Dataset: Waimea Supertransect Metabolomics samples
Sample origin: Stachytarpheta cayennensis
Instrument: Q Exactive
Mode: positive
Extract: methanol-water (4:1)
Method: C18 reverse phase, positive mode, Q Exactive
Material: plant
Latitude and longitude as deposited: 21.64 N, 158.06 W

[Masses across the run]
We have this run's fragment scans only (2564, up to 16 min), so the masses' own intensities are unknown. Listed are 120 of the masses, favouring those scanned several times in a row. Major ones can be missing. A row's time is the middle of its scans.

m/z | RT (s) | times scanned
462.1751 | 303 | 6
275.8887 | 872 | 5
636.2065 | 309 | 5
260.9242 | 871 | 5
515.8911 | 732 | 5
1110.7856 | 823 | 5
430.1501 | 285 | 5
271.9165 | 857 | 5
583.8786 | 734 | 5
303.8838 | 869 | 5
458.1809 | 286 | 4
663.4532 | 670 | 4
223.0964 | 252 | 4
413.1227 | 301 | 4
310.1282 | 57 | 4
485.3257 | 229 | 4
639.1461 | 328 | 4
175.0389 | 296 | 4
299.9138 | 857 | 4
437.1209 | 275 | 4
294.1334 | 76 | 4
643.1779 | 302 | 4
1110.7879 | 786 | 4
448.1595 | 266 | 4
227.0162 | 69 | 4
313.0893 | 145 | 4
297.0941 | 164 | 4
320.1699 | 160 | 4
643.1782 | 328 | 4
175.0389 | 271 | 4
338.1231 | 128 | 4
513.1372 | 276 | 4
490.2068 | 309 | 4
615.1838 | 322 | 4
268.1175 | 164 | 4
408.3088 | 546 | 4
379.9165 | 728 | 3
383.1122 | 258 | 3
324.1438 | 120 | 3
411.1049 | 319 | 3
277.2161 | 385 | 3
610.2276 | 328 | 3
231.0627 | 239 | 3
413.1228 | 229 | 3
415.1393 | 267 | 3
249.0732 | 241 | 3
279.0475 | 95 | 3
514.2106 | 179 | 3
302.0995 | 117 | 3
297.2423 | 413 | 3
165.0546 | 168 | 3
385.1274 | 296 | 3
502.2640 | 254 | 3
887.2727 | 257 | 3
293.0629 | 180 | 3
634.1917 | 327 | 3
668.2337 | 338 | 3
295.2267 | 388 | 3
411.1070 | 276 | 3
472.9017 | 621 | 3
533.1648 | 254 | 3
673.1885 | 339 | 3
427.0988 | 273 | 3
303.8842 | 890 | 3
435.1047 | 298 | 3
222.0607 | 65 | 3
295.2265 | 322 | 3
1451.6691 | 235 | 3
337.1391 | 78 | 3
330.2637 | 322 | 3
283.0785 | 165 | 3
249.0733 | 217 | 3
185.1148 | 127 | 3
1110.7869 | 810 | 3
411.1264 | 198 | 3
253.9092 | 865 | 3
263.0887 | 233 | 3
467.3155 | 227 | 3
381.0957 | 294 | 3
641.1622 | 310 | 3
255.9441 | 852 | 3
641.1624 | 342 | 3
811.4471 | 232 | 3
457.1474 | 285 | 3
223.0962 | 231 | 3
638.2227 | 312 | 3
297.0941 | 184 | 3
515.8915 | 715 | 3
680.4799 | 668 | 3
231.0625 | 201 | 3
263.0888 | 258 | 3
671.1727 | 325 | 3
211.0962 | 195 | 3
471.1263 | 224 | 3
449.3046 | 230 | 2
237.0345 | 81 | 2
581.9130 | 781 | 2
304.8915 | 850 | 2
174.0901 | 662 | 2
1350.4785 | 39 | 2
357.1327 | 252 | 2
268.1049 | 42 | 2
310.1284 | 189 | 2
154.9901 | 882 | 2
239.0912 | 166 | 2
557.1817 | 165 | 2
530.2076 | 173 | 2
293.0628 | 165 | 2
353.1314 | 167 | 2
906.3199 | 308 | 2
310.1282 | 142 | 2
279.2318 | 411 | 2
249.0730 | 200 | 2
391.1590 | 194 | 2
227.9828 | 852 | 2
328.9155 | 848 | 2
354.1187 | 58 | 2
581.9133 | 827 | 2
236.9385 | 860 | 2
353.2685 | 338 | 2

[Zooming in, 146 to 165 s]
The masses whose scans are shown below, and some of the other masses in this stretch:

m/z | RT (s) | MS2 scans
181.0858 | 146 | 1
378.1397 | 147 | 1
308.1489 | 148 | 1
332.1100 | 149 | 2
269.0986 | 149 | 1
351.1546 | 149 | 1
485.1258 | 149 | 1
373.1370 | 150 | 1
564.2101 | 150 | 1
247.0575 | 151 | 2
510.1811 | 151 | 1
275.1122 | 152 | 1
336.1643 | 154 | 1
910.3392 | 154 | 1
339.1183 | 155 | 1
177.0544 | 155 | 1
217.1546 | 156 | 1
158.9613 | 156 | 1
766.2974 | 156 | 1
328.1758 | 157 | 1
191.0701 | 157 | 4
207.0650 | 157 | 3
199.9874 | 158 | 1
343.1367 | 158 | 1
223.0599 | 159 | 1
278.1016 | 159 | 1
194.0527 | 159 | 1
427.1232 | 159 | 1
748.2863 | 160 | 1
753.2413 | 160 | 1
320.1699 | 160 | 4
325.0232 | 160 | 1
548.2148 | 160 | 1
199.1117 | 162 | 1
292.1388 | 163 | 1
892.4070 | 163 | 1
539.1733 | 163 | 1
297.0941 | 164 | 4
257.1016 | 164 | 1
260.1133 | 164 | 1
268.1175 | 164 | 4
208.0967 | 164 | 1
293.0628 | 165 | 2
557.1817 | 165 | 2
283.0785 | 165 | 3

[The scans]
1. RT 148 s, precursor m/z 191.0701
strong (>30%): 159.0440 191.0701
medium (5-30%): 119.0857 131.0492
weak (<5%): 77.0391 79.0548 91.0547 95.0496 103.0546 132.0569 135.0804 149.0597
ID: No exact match. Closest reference: Sinapyl alcohol, COc1cc(C=CCO)cc(OC)c1O ([M+H-H2O]+ 193.0859), shifted by -2.0157 (-H2). 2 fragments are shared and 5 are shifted. That gives C11H11O3+. The link is tentative.
Peak assignments:
191.0701 = C11H11O3+ (precursor)
159.0440 = C10H7O2+ (CH4O lost)
149.0597 = C9H9O2+ (C2H2O lost)
135.0804 = C9H11O+ (C2O2 lost)
131.0492 = C9H7O+ (C2H4O2 lost)
119.0857 = C9H11+ (C2O3 lost)
103.0546 = C8H7+ (C3H4O3 lost)
95.0496 = C6H7O+ (C5H4O2 lost)
91.0547 = C7H7+ (C4H4O3 lost)
79.0548 = C6H7+ (C5H4O3 lost)
77.0391 = C6H5+ (C5H6O3 lost)

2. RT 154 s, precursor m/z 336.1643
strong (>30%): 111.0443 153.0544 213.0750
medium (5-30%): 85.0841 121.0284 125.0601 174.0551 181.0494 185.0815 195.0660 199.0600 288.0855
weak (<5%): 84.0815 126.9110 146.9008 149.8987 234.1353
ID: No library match. No formula scored well. Low-mass fragments fit 153.0544 C8H9O3+, 125.0601 C7H9O2+, 111.0443 C6H7O2+.

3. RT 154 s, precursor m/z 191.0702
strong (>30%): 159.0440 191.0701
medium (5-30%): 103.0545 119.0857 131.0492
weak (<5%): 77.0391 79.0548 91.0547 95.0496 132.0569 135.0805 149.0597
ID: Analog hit: Sinapyl alcohol | COc1cc(C=CCO)cc(OC)c1O | [M+H-H2O]+ | delta -2.0157 | -H2. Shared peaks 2, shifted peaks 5. Ion formula C11H11O3+. The scaffold is a hypothesis.
Peak assignments:
191.0701 = C11H11O3+ (precursor)
159.0440 = C10H7O2+ (CH4O lost)
149.0597 = C9H9O2+ (C2H2O lost)
135.0805 = C9H11O+ (C2O2 lost)
131.0492 = C9H7O+ (C2H4O2 lost)
119.0857 = C9H11+ (C2O3 lost)
103.0545 = C8H7+ (C3H4O3 lost)
95.0496 = C6H7O+ (C5H4O2 lost)
91.0547 = C7H7+ (C4H4O3 lost)
79.0548 = C6H7+ (C5H4O3 lost)
77.0391 = C6H5+ (C5H6O3 lost)

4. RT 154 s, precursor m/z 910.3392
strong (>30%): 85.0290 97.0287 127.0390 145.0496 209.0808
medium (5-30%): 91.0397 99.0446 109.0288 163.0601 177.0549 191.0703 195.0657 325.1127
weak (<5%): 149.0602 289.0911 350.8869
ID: Ion C35H60NO26+, likely [M+NH4]+ of C35H56O26; structure open. Estimated probability 0.73.
Peak assignments:
325.1127 = C12H21O10+
209.0808 = C11H13O4+
195.0657 = C10H11O4+
191.0703 = C11H11O3+
177.0549 = C10H9O3+
163.0601 = C6H11O5+
145.0496 = C6H9O4+
127.0390 = C6H7O3+
109.0288 = C6H5O2+
99.0446 = C5H7O2+
97.0287 = C5H5O2+
91.0397 = C3H7O3+
85.0290 = C4H5O2+

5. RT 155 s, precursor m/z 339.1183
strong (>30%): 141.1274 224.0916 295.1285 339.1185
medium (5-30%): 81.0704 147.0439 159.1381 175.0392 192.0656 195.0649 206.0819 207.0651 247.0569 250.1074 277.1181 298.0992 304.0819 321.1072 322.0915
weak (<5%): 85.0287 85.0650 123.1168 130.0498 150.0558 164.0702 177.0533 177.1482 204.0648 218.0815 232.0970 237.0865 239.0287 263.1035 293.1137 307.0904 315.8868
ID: The ion is C15H19N2O7+. Estimated probability 0.95.
Peak assignments:
339.1185 = C15H19N2O7+ (precursor)
304.0819 = C15H14NO6+ (H2O + NH3 lost)
295.1285 = C14H19N2O5+ (CO2 lost)
293.1137 = C14H17N2O5+ (CH2O2 lost)
277.1181 = C14H17N2O4+ (CH2O3 lost)
263.1035 = C13H15N2O4+ (C2H4O3 lost)
250.1074 = C13H16NO4+ (C2H3NO3 lost)
247.0569 = C8H11N2O7+ (C7H8 lost)
237.0865 = C11H13N2O4+ (C4H6O3 lost)
232.0970 = C13H14NO3+ (C2H5NO4 lost)
224.0916 = C11H14NO4+ (C4H5NO3 lost)
218.0815 = C12H12NO3+ (C3H7NO4 lost)
207.0651 = C11H11O4+ (C4H8N2O3 lost)
206.0819 = C11H12NO3+ (C4H7NO4 lost)
195.0649 = C10H11O4+ (C5H8N2O3 lost)
192.0656 = C10H10NO3+ (C5H9NO4 lost)
175.0392 = C10H7O3+ (C5H12N2O4 lost)
164.0702 = C9H10NO2+ (C6H9NO5 lost)
150.0558 = C8H8NO2+ (C7H11NO5 lost)
147.0439 = C9H7O2+ (C6H12N2O5 lost)
130.0498 = C5H8NO3+
123.1168 = C9H15+
85.0650 = C5H9O+
85.0287 = C4H5O2+
81.0704 = C6H9+

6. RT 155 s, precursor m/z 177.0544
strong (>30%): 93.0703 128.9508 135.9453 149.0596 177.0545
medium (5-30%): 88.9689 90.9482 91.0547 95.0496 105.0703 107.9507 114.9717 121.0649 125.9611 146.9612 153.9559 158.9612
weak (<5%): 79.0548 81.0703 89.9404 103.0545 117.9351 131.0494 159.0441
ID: Tentative composition C10H9O3+.

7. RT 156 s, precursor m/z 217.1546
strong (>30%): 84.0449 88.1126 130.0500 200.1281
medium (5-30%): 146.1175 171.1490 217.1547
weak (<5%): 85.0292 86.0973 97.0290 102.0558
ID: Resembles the [M+H]+ spectrum of Theanine (CCNC(=O)CCC(N)C(=O)O, m/z 175.1077); the precursor differs by +C3H6. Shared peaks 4, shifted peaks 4. That gives C10H20N2O3 ([M+H]+). The scaffold is a hypothesis.
Peak assignments:
217.1547 = C10H21N2O3+ (precursor)
200.1281 = C10H18NO3+ (NH3 lost)
171.1490 = C9H19N2O+ (CH2O2 lost)
130.0500 = C5H8NO3+ (C5H13N lost)
88.1126 = C5H14N+ (C5H7NO3 lost)
85.0292 = C4H5O2+ (C6H16N2O lost)
84.0449 = C4H6NO+ (C6H15NO2 lost)

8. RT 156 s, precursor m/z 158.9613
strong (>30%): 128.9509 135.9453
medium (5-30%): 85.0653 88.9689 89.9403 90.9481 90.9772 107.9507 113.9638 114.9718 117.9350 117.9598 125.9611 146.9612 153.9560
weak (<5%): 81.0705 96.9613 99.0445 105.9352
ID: Reads as salt cluster ion. Estimated probability 0.80.

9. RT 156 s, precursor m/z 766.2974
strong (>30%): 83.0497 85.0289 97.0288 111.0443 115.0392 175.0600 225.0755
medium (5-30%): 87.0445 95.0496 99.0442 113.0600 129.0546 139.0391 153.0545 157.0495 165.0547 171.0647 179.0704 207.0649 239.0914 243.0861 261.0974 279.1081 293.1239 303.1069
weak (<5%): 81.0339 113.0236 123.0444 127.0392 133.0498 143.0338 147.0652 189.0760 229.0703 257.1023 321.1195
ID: Ion C29H52NO22+, likely [M+NH4]+ of C29H48O22; structure open. Estimated probability 0.73.
Peak assignments:
293.1239 = C12H21O8+
279.1081 = C11H19O8+
261.0974 = C11H17O7+
257.1023 = C12H17O6+
243.0861 = C11H15O6+
239.0914 = C12H15O5+
229.0703 = C10H13O6+
225.0755 = C11H13O5+
207.0649 = C11H11O4+
179.0704 = C10H11O3+
175.0600 = C7H11O5+
171.0647 = C8H11O4+
165.0547 = C9H9O3+
157.0495 = C7H9O4+
153.0545 = C8H9O3+
147.0652 = C6H11O4+
139.0391 = C7H7O3+
133.0498 = C5H9O4+
129.0546 = C6H9O3+
127.0392 = C6H7O3+
115.0392 = C5H7O3+
113.0600 = C6H9O2+
113.0236 = C5H5O3+
111.0443 = C6H7O2+
99.0442 = C5H7O2+
97.0288 = C5H5O2+
95.0496 = C6H7O+
87.0445 = C4H7O2+
85.0289 = C4H5O2+
83.0497 = C5H7O+

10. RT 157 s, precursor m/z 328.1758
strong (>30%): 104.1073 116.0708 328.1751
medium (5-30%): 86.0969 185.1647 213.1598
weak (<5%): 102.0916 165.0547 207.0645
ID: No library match. Tentative formulas, best first: C16H26NO6+ 0.55. Low-mass fragments fit 116.0708 C5H10NO2+, 104.1073 C5H14NO+, 86.0969 C5H12N+. Commonly read as 104.1073 (choline), 86.0969 (leucine or isoleucine immonium), though other structures fit.

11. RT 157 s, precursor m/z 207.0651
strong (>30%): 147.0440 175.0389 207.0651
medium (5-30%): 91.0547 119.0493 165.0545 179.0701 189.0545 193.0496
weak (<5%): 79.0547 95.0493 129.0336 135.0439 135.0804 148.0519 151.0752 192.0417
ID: The ion is C11H11O4+. Estimated probability 1.00.
Peak assignments:
207.0651 = C11H11O4+ (precursor)
193.0496 = C10H9O4+ (CH2 lost)
189.0545 = C11H9O3+ (H2O lost)
179.0701 = C10H11O3+ (CO lost)
175.0389 = C10H7O3+ (CH4O lost)
165.0545 = C9H9O3+ (C2H2O lost)
151.0752 = C9H11O2+ (C2O2 lost)
147.0440 = C9H7O2+ (C2H4O2 lost)
135.0804 = C9H11O+ (C2O3 lost)
119.0493 = C8H7O+ (C3H4O3 lost)
91.0547 = C7H7+ (C4H4O4 lost)

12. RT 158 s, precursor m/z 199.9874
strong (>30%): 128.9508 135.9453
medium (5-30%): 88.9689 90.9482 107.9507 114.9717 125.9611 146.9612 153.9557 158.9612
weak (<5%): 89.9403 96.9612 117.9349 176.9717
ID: Reads as inorganic or metal-containing ion. Estimated probability 0.80.

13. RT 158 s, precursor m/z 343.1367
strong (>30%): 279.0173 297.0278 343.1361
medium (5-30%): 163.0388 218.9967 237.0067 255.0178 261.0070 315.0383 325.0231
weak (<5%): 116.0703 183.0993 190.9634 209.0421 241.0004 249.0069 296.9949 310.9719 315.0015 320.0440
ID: Tentative composition C14H24NaO8+. This scan alone may not settle the call. Some main peaks are unassigned, so the spectrum may be mixed.

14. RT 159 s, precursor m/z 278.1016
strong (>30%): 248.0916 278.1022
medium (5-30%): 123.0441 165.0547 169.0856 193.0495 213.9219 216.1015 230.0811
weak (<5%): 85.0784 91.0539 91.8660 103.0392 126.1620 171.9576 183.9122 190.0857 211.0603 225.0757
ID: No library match. No formula scored well. Precursor loses CH2O to 248.0916. Low-mass fragments fit 123.0441 C7H7O2+, 103.0392 C4H7O3+, 91.0539 C7H7+.

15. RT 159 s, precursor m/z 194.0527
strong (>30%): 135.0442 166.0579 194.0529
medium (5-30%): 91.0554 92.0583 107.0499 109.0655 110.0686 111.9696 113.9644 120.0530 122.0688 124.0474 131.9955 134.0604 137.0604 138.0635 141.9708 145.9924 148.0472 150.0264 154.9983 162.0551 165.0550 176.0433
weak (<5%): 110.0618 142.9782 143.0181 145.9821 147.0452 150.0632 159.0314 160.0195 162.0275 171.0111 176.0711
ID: The ion is C10H9O4+. What was isolated is the M+1 isotope of that ion.

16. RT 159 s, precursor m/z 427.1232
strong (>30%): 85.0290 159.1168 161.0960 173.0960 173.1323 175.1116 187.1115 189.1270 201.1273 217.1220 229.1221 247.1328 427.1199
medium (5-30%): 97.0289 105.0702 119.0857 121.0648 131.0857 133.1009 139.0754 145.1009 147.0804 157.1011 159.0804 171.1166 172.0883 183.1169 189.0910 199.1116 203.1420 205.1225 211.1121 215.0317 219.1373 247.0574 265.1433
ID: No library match. No formula scored well. Low-mass fragments fit 173.1323 C13H17+, 173.0960 C12H13O+, 171.1166 C13H15+, 161.0960 C11H13O+, 159.1168 C12H15+, 159.0804 C11H11O+, 157.1011 C12H13+, 147.0804 C10H11O+, 133.1009 C10H13+, 131.0857 C10H11+, 121.0648 C8H9O+, 119.0857 C9H11+, 105.0702 C8H9+, 97.0289 C5H5O2+, 85.0290 C4H5O2+.

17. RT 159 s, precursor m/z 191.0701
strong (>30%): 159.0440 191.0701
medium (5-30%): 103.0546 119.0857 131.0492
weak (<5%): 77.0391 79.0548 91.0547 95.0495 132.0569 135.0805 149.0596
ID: Level 3: related to the [M+H-H2O]+ ion of Sinapyl alcohol, COc1cc(C=CCO)cc(OC)c1O, with -H2 (-2.0157 Da). 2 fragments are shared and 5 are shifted. That gives C11H11O3+. The scaffold is a hypothesis.
Peak assignments:
191.0701 = C11H11O3+ (precursor)
159.0440 = C10H7O2+ (CH4O lost)
149.0596 = C9H9O2+ (C2H2O lost)
135.0805 = C9H11O+ (C2O2 lost)
131.0492 = C9H7O+ (C2H4O2 lost)
119.0857 = C9H11+ (C2O3 lost)
103.0546 = C8H7+ (C3H4O3 lost)
95.0495 = C6H7O+ (C5H4O2 lost)
91.0547 = C7H7+ (C4H4O3 lost)
79.0548 = C6H7+ (C5H4O3 lost)
77.0391 = C6H5+ (C5H6O3 lost)

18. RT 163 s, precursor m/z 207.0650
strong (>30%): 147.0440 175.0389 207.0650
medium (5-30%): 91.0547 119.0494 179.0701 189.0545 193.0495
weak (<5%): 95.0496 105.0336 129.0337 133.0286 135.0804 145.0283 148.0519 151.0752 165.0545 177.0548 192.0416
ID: The ion is C11H11O4+. Estimated probability 1.00.
Peak assignments:
207.0650 = C11H11O4+ (precursor)
193.0495 = C10H9O4+ (CH2 lost)
189.0545 = C11H9O3+ (H2O lost)
179.0701 = C10H11O3+ (CO lost)
177.0548 = C10H9O3+ (CH2O lost)
175.0389 = C10H7O3+ (CH4O lost)
165.0545 = C9H9O3+ (C2H2O lost)
151.0752 = C9H11O2+ (C2O2 lost)
147.0440 = C9H7O2+ (C2H4O2 lost)
145.0283 = C9H5O2+ (C2H6O2 lost)
135.0804 = C9H11O+ (C2O3 lost)
119.0494 = C8H7O+ (C3H4O3 lost)
91.0547 = C7H7+ (C4H4O4 lost)

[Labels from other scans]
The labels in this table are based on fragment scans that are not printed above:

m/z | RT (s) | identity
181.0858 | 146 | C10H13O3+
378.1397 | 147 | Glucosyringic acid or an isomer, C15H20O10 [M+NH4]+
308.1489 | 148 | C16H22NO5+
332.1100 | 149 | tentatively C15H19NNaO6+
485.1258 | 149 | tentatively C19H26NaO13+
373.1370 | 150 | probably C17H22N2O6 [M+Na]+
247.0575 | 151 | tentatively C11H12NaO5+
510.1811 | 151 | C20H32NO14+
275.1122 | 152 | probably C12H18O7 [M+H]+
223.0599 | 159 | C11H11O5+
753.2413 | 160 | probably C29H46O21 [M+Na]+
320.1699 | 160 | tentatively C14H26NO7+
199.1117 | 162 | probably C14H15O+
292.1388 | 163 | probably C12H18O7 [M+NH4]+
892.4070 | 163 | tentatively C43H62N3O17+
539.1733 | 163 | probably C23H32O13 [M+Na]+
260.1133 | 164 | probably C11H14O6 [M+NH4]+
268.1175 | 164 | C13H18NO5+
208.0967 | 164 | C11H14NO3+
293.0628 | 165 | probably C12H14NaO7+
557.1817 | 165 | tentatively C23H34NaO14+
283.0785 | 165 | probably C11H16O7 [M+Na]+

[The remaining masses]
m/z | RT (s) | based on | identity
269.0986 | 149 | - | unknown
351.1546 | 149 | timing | probably [M+H]+ of the molecule that gives 373.1370 (C17H22N2O6)
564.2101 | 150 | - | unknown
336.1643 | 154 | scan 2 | unknown
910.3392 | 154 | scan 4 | probably C35H56O26 [M+NH4]+
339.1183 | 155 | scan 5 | C15H19N2O7+
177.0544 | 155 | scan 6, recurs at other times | tentatively C10H9O3+ (perhaps background, or a peak's tail)
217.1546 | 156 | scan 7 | probably C10H20N2O3 [M+H]+
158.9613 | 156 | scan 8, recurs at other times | probably a salt cluster ion (perhaps background, or a peak's tail)
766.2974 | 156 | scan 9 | probably C29H48O22 [M+NH4]+
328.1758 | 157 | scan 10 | unknown
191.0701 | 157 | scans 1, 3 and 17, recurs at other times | C11H11O3+ (perhaps background, or a peak's tail)
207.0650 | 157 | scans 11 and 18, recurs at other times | C11H11O4+ (perhaps background, or a peak's tail)
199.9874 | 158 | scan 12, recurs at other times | probably an inorganic or metal-containing ion (perhaps background, or a peak's tail)
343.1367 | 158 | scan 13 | tentatively C14H24NaO8+ (the spectrum may be mixed)
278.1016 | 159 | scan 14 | unknown
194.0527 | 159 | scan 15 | perhaps an isotope peak of C10H9O4+
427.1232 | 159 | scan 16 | unknown
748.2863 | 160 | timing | probably [M+NH4]+ of the molecule that gives 753.2413 (C29H46O21)
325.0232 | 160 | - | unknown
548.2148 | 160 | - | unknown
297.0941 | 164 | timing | probably [M+Na]+ of the molecule that gives 292.1388 (C12H18O7)
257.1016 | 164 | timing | probably [M+H-H2O]+ of the molecule that gives 292.1388 (C12H18O7)

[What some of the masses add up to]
- At 150 s, 2 masses probably come from one molecule, C17H22N2O6: 373.1370 [M+Na]+ and 351.1546 [M+H]+.
- At 160 s, 2 masses probably come from one molecule, C29H46O21: 753.2413 [M+Na]+ and 748.2863 [M+NH4]+.
- At 163 s, 3 masses probably come from one molecule, C12H18O7: 292.1388 [M+NH4]+, 297.0941 [M+Na]+ and 257.1016 [M+H-H2O]+.